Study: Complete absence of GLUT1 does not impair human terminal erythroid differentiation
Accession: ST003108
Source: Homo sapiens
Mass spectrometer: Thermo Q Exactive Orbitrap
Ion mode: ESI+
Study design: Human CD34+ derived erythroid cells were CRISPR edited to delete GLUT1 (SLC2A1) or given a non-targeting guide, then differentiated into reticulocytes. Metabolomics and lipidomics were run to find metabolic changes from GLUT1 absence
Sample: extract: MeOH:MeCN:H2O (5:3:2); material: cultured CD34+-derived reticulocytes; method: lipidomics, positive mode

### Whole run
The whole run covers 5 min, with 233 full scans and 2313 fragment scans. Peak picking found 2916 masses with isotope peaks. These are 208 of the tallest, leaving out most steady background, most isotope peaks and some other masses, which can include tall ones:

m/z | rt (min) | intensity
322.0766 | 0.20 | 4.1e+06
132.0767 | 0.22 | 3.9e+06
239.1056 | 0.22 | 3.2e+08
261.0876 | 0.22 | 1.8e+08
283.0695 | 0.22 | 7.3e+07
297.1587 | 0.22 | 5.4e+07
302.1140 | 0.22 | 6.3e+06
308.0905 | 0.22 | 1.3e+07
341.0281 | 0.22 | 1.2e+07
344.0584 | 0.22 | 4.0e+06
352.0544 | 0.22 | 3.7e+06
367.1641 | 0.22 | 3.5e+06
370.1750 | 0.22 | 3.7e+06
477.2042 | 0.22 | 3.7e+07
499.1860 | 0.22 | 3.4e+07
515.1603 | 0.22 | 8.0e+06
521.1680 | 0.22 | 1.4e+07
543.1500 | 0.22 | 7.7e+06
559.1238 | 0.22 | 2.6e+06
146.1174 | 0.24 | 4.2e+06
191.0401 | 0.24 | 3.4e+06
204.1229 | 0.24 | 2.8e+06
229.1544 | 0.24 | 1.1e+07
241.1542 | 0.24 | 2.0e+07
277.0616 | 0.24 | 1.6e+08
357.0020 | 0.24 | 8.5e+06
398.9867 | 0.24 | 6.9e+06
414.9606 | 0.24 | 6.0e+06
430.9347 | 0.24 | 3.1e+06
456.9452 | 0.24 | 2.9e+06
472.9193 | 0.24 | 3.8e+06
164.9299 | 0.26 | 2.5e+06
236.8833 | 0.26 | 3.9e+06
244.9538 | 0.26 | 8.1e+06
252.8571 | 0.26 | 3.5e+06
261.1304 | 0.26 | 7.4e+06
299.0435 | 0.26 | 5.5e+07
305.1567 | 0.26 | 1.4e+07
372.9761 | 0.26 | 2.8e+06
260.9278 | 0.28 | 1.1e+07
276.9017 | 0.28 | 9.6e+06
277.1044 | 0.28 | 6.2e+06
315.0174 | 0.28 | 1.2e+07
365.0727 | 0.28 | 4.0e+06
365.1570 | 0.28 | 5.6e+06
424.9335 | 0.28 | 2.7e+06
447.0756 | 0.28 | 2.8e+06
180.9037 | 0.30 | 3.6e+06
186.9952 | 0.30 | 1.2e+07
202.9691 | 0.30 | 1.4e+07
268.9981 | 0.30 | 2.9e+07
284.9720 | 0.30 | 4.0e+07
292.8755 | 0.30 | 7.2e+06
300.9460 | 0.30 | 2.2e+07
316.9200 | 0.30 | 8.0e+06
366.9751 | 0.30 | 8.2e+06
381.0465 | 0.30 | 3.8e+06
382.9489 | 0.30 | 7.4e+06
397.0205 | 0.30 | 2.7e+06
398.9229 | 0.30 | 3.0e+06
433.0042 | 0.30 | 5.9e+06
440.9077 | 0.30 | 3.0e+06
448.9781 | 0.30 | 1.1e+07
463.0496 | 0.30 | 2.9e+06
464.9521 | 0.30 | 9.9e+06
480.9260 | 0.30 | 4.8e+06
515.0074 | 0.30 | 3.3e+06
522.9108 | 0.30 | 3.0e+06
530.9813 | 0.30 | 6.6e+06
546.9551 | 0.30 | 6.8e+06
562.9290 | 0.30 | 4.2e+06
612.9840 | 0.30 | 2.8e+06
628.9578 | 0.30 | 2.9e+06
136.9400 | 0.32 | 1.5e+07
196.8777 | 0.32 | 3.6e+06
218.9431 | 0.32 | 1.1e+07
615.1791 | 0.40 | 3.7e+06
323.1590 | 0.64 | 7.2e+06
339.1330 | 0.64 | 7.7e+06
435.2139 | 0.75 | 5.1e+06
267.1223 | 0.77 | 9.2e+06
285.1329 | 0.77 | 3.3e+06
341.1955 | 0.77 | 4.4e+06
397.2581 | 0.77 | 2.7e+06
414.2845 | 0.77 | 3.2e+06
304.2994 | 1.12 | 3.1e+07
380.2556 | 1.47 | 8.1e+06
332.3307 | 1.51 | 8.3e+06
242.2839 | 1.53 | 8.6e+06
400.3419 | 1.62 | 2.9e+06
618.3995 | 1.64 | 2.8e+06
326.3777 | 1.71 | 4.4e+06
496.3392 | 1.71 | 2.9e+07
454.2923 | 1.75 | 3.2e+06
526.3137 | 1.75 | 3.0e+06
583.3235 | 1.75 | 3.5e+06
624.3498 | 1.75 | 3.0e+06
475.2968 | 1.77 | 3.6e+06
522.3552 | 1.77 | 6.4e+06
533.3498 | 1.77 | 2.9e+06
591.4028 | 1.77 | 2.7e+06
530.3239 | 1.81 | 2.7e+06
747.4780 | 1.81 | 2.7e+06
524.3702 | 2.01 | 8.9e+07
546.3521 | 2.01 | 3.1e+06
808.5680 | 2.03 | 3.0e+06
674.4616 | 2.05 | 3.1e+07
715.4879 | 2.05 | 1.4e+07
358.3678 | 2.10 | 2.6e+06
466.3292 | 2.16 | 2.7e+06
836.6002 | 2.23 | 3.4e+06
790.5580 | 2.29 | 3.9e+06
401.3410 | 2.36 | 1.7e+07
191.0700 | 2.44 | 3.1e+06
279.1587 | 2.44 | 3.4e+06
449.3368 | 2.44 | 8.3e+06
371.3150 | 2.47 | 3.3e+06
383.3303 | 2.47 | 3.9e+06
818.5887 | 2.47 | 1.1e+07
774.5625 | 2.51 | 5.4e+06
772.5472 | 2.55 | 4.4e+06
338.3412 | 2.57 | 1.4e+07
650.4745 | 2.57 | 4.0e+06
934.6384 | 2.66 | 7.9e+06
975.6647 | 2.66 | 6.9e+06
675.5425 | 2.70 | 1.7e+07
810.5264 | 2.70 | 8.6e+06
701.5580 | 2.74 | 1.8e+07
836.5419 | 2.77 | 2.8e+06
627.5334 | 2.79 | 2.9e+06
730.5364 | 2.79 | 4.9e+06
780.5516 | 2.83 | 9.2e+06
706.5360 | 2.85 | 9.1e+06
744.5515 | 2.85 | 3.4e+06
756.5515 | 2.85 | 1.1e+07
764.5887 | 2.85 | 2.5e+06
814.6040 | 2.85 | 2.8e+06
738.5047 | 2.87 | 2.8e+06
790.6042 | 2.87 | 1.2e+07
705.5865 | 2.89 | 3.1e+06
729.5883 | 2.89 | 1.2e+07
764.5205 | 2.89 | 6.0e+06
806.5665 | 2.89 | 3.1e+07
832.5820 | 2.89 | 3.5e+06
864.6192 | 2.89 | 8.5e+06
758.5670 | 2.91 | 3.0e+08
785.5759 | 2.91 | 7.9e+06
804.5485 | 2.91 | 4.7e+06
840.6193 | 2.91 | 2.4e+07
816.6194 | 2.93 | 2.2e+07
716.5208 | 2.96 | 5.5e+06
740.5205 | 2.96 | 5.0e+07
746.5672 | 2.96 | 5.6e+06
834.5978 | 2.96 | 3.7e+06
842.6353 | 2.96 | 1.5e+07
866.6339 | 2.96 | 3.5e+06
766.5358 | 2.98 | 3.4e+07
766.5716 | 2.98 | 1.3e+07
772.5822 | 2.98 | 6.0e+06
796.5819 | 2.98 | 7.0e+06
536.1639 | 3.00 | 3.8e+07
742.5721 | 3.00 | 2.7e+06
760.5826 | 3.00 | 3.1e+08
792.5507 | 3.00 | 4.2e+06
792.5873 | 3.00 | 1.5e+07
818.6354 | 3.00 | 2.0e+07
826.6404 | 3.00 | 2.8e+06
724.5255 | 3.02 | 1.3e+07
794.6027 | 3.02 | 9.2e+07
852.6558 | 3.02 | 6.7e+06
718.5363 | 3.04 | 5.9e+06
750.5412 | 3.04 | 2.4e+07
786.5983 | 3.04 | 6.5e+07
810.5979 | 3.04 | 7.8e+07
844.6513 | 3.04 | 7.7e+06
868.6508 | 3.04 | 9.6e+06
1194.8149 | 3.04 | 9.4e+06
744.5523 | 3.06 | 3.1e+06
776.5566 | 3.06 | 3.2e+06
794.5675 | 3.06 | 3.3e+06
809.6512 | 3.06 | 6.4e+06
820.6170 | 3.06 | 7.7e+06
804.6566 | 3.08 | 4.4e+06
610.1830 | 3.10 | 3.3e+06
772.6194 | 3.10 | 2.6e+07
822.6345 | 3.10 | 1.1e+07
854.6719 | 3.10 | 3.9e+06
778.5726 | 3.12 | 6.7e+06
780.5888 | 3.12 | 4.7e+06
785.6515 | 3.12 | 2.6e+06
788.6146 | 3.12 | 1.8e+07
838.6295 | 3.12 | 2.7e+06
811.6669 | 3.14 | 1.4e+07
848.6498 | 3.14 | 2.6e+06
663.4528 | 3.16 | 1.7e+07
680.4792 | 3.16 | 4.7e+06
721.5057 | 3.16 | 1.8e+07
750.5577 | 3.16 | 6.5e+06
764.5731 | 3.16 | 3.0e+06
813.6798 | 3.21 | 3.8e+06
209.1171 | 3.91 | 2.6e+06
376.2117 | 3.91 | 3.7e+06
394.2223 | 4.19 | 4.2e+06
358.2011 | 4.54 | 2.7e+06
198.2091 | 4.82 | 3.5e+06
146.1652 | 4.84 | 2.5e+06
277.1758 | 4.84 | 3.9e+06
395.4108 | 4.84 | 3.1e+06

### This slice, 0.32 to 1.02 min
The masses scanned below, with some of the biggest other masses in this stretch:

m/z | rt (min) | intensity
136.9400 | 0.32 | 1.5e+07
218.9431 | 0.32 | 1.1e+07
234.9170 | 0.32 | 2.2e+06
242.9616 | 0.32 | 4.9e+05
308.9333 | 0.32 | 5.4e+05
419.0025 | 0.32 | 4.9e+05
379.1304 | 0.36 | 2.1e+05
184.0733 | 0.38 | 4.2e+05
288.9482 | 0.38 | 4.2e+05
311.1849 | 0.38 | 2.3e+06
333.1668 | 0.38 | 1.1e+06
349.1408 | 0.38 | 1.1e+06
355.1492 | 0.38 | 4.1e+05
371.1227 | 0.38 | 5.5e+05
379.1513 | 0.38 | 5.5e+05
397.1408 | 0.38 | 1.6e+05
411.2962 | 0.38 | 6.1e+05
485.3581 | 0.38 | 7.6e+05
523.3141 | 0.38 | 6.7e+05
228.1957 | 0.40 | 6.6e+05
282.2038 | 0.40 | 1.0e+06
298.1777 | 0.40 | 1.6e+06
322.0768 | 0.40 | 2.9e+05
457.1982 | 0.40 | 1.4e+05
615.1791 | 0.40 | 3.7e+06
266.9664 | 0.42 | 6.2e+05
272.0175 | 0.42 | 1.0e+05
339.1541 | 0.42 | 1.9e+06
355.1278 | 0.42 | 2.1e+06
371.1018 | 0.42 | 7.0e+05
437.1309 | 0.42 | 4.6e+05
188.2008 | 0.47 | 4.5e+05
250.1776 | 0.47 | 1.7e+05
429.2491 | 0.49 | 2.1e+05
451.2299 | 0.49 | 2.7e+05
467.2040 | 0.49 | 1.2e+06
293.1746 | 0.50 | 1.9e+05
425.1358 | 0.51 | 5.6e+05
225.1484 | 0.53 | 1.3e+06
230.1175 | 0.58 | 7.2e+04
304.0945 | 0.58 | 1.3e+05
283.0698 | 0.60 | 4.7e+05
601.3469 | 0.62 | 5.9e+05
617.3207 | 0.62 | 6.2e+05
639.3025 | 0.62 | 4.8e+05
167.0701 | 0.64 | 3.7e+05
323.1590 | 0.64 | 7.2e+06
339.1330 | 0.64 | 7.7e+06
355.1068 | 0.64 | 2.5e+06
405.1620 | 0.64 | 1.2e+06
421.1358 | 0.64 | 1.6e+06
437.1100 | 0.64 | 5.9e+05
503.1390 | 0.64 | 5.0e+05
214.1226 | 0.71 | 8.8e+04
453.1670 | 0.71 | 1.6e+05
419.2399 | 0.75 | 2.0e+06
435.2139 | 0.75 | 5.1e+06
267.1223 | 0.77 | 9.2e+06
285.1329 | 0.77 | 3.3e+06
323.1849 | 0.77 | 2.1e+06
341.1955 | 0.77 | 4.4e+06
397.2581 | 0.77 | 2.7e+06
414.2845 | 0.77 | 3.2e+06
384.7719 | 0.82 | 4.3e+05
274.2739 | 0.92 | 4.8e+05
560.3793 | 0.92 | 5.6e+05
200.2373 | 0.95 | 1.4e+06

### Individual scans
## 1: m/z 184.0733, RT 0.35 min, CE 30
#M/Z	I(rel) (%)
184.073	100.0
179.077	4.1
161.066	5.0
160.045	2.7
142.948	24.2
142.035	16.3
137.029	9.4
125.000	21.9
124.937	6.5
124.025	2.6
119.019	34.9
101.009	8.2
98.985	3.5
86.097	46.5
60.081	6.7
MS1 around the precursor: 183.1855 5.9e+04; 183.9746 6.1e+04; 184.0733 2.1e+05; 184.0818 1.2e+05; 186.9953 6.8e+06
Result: The ion is C5H15NO4P+.

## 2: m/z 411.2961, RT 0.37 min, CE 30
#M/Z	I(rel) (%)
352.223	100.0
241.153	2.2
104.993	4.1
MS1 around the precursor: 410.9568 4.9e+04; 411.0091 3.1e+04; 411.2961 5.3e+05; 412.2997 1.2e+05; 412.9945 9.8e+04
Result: Tentative formulas, best first: C21H39N4O4+ 0.14. Mass differences fit C3H9N to 352.223.

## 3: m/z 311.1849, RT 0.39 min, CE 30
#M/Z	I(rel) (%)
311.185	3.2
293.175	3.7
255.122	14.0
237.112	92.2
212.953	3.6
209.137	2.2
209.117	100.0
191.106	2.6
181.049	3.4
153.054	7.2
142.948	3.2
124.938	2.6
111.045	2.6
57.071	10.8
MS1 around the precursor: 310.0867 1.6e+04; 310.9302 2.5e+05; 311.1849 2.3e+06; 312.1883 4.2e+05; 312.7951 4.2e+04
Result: Ion C17H27O5+, likely [M+H]+ of C17H26O5; structure open.
Fragment ions:
  m/z 57.071 C4H9+
  m/z 153.054 C8H9O3+
  m/z 209.117 C12H17O3+
  m/z 237.112 C13H17O4+
  m/z 255.122 C13H19O5+
  m/z 311.185 precursor

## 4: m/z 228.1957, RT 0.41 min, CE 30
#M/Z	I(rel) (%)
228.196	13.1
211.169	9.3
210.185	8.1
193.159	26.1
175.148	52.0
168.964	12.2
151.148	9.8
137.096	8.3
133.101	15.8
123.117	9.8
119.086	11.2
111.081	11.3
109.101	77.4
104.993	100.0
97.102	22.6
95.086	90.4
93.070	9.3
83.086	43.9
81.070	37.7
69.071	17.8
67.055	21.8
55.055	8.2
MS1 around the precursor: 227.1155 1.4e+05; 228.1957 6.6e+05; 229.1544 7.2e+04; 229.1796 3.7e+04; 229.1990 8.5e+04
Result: The ion is C13H26NO2+.
Fragment ions:
  m/z 55.055 C4H7+
  m/z 67.055 C5H7+
  m/z 69.071 C5H9+
  m/z 81.070 C6H9+
  m/z 83.086 C6H11+
  m/z 93.070 C7H9+
  m/z 95.086 C7H11+
  m/z 97.102 C7H13+
  m/z 109.101 C8H13+
  m/z 111.081 C7H11O+
  m/z 119.086 C9H11+
  m/z 123.117 C9H15+
  m/z 133.101 C10H13+
  m/z 151.148 C11H19+
  m/z 175.148 C13H19+
  m/z 193.159 C13H21O+
  m/z 210.185 C13H24NO+
  m/z 211.169 C13H23O2+
  m/z 228.196 precursor

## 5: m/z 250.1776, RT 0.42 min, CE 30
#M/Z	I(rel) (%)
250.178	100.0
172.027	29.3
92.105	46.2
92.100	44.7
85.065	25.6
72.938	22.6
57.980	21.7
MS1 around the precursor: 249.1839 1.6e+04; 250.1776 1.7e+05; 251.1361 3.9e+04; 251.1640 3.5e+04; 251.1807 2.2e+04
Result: The ion is C13H25NNaO2+. This ion alone may not settle the call. Some main peaks are unassigned, so the spectrum may be mixed.

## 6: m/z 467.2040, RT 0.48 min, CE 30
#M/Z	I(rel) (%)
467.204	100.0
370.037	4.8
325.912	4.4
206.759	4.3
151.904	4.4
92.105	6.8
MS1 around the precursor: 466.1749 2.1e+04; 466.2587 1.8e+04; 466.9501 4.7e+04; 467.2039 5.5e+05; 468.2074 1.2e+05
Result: Best ion formula, uncertain: C22H36KO8+. This ion alone may not settle the call.

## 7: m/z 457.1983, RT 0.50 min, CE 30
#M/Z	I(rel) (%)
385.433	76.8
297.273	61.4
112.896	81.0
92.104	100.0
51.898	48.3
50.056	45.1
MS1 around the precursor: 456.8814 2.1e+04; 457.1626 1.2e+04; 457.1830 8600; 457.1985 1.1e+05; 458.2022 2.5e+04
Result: Best ion formula, uncertain: C24H34KO6+. This ion alone may not settle the call. Some main peaks are unassigned, so the spectrum may be mixed.

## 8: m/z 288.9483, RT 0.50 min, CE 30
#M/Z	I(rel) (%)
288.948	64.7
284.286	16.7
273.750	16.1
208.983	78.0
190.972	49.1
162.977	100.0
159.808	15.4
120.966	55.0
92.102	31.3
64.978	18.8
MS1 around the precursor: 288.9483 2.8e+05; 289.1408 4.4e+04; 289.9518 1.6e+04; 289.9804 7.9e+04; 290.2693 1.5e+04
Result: Tentatively 2,3-Bisphosphoglyceric acid, O=C(O)C(COP(=O)(O)O)OP(=O)(O)O (C3H8O10P2, [M+Na]+).
Fragment ions:
  m/z 162.977 C2H5NaO5P+
  m/z 190.972 C3H5NaO6P+
  m/z 208.983 C3H7NaO7P+
  m/z 288.948 precursor
Possible structures for C3H8O10P2 [M+Na]+ (probability):
  2,3-Bisphosphoglyceric acid, O=C(O)C(COP(=O)(O)O)OP(=O)(O)O 59%
  1,3-Bisphosphoglyceric acid, O=C(OP(=O)(O)O)C(O)COP(=O)(O)O 24%
  O=C(O)C(O)COP(=O)(O)OP(=O)(O)O 4%
  phosphono 3-hydroxy-2-phosphonooxypropanoate, O=C(OP(=O)(O)O)C(CO)OP(=O)(O)O 4%
  other 9%

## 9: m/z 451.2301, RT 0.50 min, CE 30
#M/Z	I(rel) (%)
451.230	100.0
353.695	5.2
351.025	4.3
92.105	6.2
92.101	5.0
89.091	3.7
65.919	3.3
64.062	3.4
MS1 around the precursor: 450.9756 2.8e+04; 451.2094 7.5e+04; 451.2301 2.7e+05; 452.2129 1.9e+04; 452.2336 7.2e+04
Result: Elutes with scan 6, and together they fit one molecule, C22H36O8, as [M+K]+ there and [M+Na]+ here. That would make the ion C22H36NaO8+.

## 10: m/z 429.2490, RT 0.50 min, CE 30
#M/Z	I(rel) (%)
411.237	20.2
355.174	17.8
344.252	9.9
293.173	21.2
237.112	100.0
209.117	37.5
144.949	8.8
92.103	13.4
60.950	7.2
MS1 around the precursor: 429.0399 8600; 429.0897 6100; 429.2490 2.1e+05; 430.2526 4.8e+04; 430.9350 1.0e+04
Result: Appears at about the same time as scan 6, and the two masses fit one molecule, C22H36O8, as [M+K]+ there and [M+H]+ here. From this scan alone: Tentative formulas, best first: C22H37O8+ 0.77; C23H33N4O4+ 0.23. If right, neutral C22H36O8, [M+H]+. If C22H37O8+: fragments: 411.237 C22H35O7+, 237.112 C13H17O4+, 209.117 C12H17O3+.

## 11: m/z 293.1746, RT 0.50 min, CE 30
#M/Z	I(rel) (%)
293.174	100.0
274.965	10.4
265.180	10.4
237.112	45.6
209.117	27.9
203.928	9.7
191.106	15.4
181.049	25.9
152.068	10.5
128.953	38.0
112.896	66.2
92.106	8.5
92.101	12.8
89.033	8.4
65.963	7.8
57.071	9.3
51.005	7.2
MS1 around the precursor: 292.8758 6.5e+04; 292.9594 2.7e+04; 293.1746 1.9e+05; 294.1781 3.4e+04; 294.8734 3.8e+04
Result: Best ion formula, uncertain: C17H25O4+. This ion alone may not settle the call.

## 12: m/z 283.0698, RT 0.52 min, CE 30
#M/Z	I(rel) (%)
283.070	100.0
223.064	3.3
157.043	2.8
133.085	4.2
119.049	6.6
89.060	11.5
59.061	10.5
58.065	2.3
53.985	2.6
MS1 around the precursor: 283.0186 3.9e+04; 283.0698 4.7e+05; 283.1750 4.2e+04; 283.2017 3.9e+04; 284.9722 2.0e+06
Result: No confident match or formula.

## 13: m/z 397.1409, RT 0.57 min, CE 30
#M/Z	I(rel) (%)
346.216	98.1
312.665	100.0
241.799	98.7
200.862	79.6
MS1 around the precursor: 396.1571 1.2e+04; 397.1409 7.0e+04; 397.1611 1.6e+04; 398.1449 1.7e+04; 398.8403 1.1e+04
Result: Best ion formula, uncertain: C21H26KO5+. Some main peaks are unassigned, so the spectrum may be mixed.

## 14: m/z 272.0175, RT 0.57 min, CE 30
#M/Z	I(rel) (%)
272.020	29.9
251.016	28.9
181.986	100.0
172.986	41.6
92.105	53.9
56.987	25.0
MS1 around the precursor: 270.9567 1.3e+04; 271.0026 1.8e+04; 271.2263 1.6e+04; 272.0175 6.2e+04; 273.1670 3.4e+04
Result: Likely inorganic or metal-containing ion.

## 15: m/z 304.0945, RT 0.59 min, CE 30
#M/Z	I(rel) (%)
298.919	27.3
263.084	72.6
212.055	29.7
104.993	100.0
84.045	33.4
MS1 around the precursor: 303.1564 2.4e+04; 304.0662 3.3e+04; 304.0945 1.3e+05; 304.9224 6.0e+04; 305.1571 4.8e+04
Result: The ion is C14H19KNO4+. This ion alone may not settle the call. Some main peaks are unassigned, so the spectrum may be mixed.

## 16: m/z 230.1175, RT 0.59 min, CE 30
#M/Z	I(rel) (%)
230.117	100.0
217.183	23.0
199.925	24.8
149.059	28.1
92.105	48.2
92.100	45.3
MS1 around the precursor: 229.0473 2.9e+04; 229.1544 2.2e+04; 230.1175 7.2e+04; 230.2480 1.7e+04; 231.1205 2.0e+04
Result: The ion is C14H16NO2+. This ion alone may not settle the call.

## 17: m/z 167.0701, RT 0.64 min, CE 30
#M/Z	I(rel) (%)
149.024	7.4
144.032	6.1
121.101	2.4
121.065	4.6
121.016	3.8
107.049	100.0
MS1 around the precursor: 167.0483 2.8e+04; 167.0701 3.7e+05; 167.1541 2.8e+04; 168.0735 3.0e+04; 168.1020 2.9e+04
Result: Tentatively 3-(4-hydroxyphenyl)propionic acid, O=C(O)CCc1ccc(O)cc1 (C9H10O3, [M+H]+).
Fragment ions:
  m/z 107.049 C7H7O+
  m/z 121.065 C8H9O+
Possible structures for C9H10O3 [M+H]+ (probability):
  3-(4-hydroxyphenyl)propionic acid, O=C(O)CCc1ccc(O)cc1 52%
  methyl 4-hydroxyphenylacetate, COC(=O)Cc1ccc(O)cc1 9%
  other 39%

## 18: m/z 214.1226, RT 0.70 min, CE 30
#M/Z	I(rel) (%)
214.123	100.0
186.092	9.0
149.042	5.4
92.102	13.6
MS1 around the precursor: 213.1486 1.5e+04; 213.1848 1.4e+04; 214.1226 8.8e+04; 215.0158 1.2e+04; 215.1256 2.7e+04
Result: Best ion formula, uncertain: C14H16NO+.

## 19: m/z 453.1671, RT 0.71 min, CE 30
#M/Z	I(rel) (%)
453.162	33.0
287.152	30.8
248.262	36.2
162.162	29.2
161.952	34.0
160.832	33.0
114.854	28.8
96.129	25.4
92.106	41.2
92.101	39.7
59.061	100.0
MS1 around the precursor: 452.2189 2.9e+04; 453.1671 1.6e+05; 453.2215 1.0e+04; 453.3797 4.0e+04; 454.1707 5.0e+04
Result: Best ion formula, uncertain: C24H30KO6+. This ion alone may not settle the call. Some main peaks are unassigned, so the spectrum may be mixed.

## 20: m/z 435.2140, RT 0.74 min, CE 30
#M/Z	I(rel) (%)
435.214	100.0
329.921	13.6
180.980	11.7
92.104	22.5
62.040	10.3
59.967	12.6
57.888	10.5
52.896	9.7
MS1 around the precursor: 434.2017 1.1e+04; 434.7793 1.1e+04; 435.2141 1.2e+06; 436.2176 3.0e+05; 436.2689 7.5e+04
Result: The ion is C22H36KO6+. This ion alone may not settle the call.

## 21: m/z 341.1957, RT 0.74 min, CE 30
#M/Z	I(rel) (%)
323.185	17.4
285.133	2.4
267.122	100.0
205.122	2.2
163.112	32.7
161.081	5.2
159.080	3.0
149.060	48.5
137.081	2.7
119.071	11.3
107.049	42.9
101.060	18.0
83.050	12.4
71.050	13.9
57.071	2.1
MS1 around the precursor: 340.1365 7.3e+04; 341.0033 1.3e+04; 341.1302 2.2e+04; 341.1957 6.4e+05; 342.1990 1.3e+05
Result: Ion C18H29O6+, likely [M+H]+ of C18H28O6; structure open.
Fragment ions:
  m/z 71.050 C4H7O+
  m/z 83.050 C5H7O+
  m/z 101.060 C5H9O2+
  m/z 107.049 C7H7O+
  m/z 119.071 C5H11O3+
  m/z 149.060 C9H9O2+
  m/z 161.081 C7H13O4+
  m/z 163.112 C11H15O+
  m/z 323.185 C18H27O5+
Possible structures for C18H28O6 [M+H]+ (probability):
  CC(C)(C)c1cc(CCC(=O)OCC(CO)(CO)CO)ccc1O (in silico) 21%
  other 79%

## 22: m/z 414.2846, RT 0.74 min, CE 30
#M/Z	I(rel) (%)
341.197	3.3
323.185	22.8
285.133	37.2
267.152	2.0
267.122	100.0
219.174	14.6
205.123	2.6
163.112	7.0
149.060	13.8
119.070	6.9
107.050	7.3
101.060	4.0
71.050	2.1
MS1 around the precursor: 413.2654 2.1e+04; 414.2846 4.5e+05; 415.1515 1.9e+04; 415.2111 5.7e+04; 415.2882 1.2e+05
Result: Comes out with scan 20, and the two masses fit one molecule, C22H36O6, as [M+K]+ there and [M+NH4]+ here. The ion is then C22H40NO6+.

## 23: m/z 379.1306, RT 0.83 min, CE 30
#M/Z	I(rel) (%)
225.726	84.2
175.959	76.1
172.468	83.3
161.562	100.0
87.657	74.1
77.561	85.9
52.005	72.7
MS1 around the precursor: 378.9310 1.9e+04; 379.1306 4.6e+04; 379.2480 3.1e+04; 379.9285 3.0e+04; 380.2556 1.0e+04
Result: The ion is C21H24KO4+. This ion alone may not settle the call. Some main peaks are unassigned, so the spectrum may be mixed. The spectrum may be mixed.

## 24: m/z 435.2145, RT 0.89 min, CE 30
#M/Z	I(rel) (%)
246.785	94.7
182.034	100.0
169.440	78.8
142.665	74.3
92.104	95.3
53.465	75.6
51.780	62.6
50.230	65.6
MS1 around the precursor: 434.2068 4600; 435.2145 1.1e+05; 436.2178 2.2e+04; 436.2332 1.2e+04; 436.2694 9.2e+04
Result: Best ion formula, uncertain: C22H36KO6+. This ion alone may not settle the call. Some main peaks are unassigned, so the spectrum may be mixed.

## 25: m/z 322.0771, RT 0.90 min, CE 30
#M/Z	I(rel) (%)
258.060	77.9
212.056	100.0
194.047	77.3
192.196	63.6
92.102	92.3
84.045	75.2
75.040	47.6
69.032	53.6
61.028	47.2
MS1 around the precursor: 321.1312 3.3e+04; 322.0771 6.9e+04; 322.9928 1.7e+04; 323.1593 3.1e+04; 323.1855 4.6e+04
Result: The ion is C11H16NO10+. A better scan would help confirm this.

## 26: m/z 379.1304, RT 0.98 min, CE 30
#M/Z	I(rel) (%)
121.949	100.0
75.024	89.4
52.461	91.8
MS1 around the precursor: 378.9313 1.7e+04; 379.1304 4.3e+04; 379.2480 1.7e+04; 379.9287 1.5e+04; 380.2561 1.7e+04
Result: The ion is C21H24KO4+. This ion alone may not settle the call. Some main peaks are unassigned, so the spectrum may be mixed. The spectrum may be mixed.

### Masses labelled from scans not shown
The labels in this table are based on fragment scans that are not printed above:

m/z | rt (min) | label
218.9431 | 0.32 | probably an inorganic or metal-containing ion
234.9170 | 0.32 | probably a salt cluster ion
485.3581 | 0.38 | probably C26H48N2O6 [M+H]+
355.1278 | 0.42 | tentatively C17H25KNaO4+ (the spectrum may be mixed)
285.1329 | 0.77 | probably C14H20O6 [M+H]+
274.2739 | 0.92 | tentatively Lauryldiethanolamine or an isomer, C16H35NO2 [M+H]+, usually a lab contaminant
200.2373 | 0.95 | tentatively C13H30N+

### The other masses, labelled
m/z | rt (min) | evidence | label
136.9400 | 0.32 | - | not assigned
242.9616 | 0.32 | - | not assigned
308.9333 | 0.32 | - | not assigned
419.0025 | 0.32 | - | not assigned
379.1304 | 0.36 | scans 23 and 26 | probably C21H24KO4+ (the spectrum may be mixed)
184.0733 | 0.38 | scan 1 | probably C5H15NO4P+
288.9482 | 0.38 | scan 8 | tentatively 2,3-Bisphosphoglyceric acid, C3H8O10P2 [M+Na]+
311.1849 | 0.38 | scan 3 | probably C17H26O5 [M+H]+
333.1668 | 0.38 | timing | probably [M+Na]+ of the molecule that gives 311.1849 (C17H26O5)
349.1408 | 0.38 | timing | probably [M+K]+ of the molecule that gives 311.1849 (C17H26O5)
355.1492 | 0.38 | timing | probably [M+2Na-H]+ of the molecule that gives 311.1849 (C17H26O5)
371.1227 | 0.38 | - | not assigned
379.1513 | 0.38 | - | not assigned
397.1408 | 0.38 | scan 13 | tentatively C21H26KO5+ (the spectrum may be mixed)
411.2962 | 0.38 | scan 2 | not assigned
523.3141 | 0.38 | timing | probably [M+K]+ of the molecule that gives 485.3581 (C26H48N2O6)
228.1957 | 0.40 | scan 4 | C13H26NO2+
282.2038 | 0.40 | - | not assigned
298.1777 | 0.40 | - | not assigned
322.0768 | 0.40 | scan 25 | probably C11H16NO10+
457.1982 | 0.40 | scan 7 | tentatively C24H34KO6+ (the spectrum may be mixed)
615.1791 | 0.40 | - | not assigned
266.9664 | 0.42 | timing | probably [M+H]+ of the molecule that gives 288.9482 (tentatively 2,3-Bisphosphoglyceric acid)
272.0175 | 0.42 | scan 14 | probably an inorganic or metal-containing ion
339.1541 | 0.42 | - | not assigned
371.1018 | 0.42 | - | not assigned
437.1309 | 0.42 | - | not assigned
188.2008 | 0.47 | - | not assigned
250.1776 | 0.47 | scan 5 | probably C13H25NNaO2+ (the spectrum may be mixed)
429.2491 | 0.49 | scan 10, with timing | probably [M+H]+ of the molecule that gives 467.2040 (tentatively C22H36O8)
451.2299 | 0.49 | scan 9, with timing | probably [M+Na]+ of the molecule that gives 467.2040 (tentatively C22H36O8)
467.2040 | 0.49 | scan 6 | tentatively C22H36KO8+, which with 429.2491 and 451.2299 fits [M+K]+ of C22H36O8
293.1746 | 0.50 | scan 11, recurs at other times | tentatively C17H25O4+ (perhaps background, or a peak's tail)
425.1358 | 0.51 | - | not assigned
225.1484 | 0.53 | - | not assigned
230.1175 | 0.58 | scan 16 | probably C14H16NO2+
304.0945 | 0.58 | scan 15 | probably C14H19KNO4+ (the spectrum may be mixed)
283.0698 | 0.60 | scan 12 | not assigned
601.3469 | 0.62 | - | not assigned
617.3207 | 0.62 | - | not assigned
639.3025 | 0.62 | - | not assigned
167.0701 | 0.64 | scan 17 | tentatively 3-(4-hydroxyphenyl)propionic acid, C9H10O3 [M+H]+
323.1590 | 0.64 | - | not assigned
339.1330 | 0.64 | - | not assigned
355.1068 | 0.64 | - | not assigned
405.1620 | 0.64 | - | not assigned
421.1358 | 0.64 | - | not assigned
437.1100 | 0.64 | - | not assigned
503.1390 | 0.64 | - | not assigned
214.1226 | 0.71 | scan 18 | tentatively C14H16NO+
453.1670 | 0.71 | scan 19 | tentatively C24H30KO6+ (the spectrum may be mixed)
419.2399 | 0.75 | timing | probably [M+Na]+ of the molecule that gives 435.2139 (C22H36O6)
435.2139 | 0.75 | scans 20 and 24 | probably C22H36KO6+, which with 397.2581, 419.2399 and 414.2845 fits [M+K]+ of C22H36O6
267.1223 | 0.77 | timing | probably [M+H-H2O]+ of the molecule that gives 285.1329 (C14H20O6)
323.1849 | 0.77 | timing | probably [M+H-H2O]+ of the molecule that gives 341.1955 (C18H28O6)
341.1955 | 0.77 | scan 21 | probably C18H28O6 [M+H]+
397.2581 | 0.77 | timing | probably [M+H]+ of the molecule that gives 435.2139 (C22H36O6)
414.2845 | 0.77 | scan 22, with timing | probably [M+NH4]+ of the molecule that gives 435.2139 (C22H36O6)
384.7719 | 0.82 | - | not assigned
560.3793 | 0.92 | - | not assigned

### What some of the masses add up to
- At 0.38 min, 2 masses probably come from one molecule, tentatively 2,3-Bisphosphoglyceric acid (C3H8O10P2): 288.9482 [M+Na]+ and 266.9664 [M+H]+.
- At 0.38 min, 4 masses probably come from one molecule, C17H26O5: 311.1849 [M+H]+, 333.1668 [M+Na]+, 349.1408 [M+K]+ and 355.1492 [M+2Na-H]+.
- At 0.38 min, 2 masses probably come from one molecule, C26H48N2O6: 485.3581 [M+H]+ and 523.3141 [M+K]+.
- At 0.49 min, 3 masses probably come from one molecule, C22H36O8: 467.2040 [M+K]+, 429.2491 [M+H]+ and 451.2299 [M+Na]+.
- At 0.75 min, 4 masses probably come from one molecule, C22H36O6: 435.2139 [M+K]+, 397.2581 [M+H]+, 419.2399 [M+Na]+ and 414.2845 [M+NH4]+.
- At 0.77 min, 2 masses probably come from one molecule, C18H28O6: 341.1955 [M+H]+ and 323.1849 [M+H-H2O]+.
- At 0.77 min, 2 masses probably come from one molecule, C14H20O6: 285.1329 [M+H]+ and 267.1223 [M+H-H2O]+.